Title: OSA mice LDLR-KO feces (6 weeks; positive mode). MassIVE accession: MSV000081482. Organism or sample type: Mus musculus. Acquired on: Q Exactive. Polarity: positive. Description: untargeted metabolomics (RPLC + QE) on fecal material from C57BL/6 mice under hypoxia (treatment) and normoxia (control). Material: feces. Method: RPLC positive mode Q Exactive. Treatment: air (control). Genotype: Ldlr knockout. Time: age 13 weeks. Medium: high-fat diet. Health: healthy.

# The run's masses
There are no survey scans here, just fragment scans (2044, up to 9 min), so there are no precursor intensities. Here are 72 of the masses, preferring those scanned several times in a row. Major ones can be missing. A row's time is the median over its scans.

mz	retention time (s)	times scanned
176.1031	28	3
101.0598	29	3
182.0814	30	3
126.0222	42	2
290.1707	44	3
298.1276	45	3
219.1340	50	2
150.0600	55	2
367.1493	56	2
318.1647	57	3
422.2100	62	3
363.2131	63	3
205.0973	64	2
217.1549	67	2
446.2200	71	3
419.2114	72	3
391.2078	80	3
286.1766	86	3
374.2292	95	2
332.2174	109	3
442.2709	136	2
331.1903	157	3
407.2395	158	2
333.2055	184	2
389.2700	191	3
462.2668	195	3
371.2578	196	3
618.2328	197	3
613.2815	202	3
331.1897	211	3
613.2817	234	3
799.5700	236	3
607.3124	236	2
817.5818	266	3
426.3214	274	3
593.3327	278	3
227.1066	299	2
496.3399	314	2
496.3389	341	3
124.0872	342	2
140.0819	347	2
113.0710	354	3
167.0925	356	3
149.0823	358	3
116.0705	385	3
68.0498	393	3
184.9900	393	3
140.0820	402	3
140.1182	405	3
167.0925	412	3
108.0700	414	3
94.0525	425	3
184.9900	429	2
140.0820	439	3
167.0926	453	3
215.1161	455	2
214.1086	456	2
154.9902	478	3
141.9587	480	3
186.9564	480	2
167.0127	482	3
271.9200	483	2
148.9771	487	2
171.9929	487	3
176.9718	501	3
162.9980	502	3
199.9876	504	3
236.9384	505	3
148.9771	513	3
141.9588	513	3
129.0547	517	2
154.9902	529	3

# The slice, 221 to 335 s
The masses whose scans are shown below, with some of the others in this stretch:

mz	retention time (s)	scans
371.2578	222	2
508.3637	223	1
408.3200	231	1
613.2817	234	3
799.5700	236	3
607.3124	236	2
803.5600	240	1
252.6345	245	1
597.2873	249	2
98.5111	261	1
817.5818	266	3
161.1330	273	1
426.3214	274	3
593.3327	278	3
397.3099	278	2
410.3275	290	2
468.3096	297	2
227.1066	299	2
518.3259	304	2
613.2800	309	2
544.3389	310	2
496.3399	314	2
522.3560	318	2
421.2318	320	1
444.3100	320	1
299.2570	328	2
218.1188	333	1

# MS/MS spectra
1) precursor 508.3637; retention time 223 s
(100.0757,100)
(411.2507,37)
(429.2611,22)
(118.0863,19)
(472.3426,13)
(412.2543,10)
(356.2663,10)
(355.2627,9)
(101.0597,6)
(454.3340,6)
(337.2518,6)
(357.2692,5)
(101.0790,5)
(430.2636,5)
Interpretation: Tentatively Val-CA, CC(C)C(NC(=O)CCC(C)C1CCC2C3C(O)CC4CC(O)CCC4(C)C3CC(O)C12C)C(=O)O or a related isomer (C29H49NO6, [M+H]+).
Assigned peaks:
m/z 100.0757 C5H10NO+
m/z 101.0597 C5H9O2+
m/z 118.0863 C5H12NO2+
m/z 454.3340 C29H44NO3+ (loss of 3 H2O)
m/z 472.3426 C29H46NO4+ (loss of 2 H2O)

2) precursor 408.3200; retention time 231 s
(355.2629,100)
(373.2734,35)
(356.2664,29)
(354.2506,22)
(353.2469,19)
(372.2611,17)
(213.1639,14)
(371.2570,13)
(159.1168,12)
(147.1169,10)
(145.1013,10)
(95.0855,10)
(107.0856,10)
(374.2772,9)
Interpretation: Small ions: 159.1168 C12H15+, 147.1169 C11H15+, 145.1013 C11H13+, 107.0856 C8H11+, 95.0855 C7H11+.

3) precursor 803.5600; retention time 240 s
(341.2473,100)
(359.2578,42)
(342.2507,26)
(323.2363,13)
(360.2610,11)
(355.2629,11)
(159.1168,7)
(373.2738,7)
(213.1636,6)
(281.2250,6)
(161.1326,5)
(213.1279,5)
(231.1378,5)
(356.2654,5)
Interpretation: Small ions: 161.1326 C12H17+, 159.1168 C12H15+.

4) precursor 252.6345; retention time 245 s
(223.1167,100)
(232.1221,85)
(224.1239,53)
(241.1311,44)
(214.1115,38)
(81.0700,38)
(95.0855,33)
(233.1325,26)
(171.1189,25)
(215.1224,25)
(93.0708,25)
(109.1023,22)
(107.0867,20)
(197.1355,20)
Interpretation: No annotation.

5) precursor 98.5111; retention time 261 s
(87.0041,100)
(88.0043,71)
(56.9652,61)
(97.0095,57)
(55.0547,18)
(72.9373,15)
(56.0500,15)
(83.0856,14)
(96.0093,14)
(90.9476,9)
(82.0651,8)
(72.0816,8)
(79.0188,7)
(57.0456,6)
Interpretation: Unassigned.

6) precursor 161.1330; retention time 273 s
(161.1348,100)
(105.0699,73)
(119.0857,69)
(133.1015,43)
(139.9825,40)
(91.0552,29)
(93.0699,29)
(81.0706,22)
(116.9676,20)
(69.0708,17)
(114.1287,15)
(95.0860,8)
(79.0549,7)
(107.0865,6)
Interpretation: Precursor loses C2H4 to 133.1015, C3H6 to 119.0857, C4H8 to 105.0699, C5H8 to 93.0699. Small ions: 133.1015 C10H13+, 119.0857 C9H11+, 107.0865 C8H11+, 105.0699 C8H9+, 95.0860 C7H11+, 93.0699 C7H9+, 91.0552 C7H7+, 81.0706 C6H9+, 79.0549 C6H7+, 69.0708 C5H9+.

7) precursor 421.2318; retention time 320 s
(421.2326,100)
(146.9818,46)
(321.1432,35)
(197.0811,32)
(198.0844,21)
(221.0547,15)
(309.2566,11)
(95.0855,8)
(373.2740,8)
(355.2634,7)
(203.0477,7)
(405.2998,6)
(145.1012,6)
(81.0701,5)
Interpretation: [M+Na]+ of C18H39O7P; probably Tri(butoxyethyl)phosphate, CCCCOCCOP(=O)(OCCOCCCC)OCCOCCCC or a near isomer.
Candidates for C18H39O7P [M+Na]+, with the chance of each:
Tri(butoxyethyl)phosphate, CCCCOCCOP(=O)(OCCOCCCC)OCCOCCCC 0.49
tris[2-(2-methylpropoxy)ethyl] phosphate, CC(C)COCCOP(=O)(OCCOCC(C)C)OCCOCC(C)C 0.06
not listed 0.45
Assigned peaks:
m/z 81.0701 C6H9+
m/z 95.0855 C7H11+
m/z 145.1012 C11H13+
m/z 146.9818 C2H5NaO4P+
m/z 197.0811 C10H13O4+
m/z 221.0547 C6H15NaO5P+
m/z 309.2566 C16H38O3P+
m/z 321.1432 C12H27NaO6P+
m/z 421.2326 C18H39NaO7P+ precursor

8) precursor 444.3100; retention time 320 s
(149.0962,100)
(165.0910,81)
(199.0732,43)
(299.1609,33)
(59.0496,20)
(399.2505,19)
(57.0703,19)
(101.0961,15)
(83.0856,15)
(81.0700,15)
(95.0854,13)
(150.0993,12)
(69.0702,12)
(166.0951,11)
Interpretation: Ion formula probably C25H43NNaO4+. This ion alone may not settle the call.
Assigned peaks:
m/z 57.0703 C4H9+
m/z 59.0496 C3H7O+
m/z 69.0702 C5H9+
m/z 81.0700 C6H9+
m/z 83.0856 C6H11+
m/z 95.0854 C7H11+
m/z 101.0961 C6H13O+
m/z 149.0962 C10H13O+
m/z 165.0910 C10H13O2+
m/z 199.0732 C11H12NaO2+
m/z 299.1609 C17H24NaO3+
m/z 399.2505 C23H36NaO4+ (loss of C2H7N)

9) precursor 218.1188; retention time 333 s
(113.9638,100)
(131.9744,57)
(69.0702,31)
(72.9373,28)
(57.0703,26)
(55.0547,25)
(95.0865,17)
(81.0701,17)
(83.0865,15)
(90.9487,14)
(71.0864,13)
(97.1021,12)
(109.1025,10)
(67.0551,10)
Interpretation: Small ions: 109.1025 C8H13+, 97.1021 C7H13+, 95.0865 C7H11+, 83.0865 C6H11+, 81.0701 C6H9+, 71.0864 C5H11+, 69.0702 C5H9+, 67.0551 C5H7+, 57.0703 C4H9+, 55.0547 C4H7+.

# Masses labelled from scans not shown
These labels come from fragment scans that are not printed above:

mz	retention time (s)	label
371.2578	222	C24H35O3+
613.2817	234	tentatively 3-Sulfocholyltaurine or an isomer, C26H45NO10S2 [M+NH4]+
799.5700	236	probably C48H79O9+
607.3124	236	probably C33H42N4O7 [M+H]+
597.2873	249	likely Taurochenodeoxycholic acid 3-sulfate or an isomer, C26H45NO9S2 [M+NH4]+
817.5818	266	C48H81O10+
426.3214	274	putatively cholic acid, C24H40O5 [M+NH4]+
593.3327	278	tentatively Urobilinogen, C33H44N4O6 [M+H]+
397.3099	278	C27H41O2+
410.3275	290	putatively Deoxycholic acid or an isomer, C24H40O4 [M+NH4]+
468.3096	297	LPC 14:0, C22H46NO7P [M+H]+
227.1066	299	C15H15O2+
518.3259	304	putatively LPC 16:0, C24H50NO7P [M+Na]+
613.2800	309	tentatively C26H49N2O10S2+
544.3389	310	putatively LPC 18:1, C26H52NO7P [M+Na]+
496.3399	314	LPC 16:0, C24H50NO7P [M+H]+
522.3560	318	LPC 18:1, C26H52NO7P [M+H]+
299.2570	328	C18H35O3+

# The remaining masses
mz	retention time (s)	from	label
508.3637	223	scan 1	tentatively Val-CA or an isomer, C29H49NO6 [M+H]+
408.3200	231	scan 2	not assigned
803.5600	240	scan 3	not assigned
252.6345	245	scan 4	not assigned
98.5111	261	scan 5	not assigned
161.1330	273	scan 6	not assigned
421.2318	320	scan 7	likely Tri(butoxyethyl)phosphate or an isomer, C18H39O7P [M+Na]+, usually a lab contaminant
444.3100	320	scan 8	tentatively C25H43NNaO4+
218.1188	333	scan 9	not assigned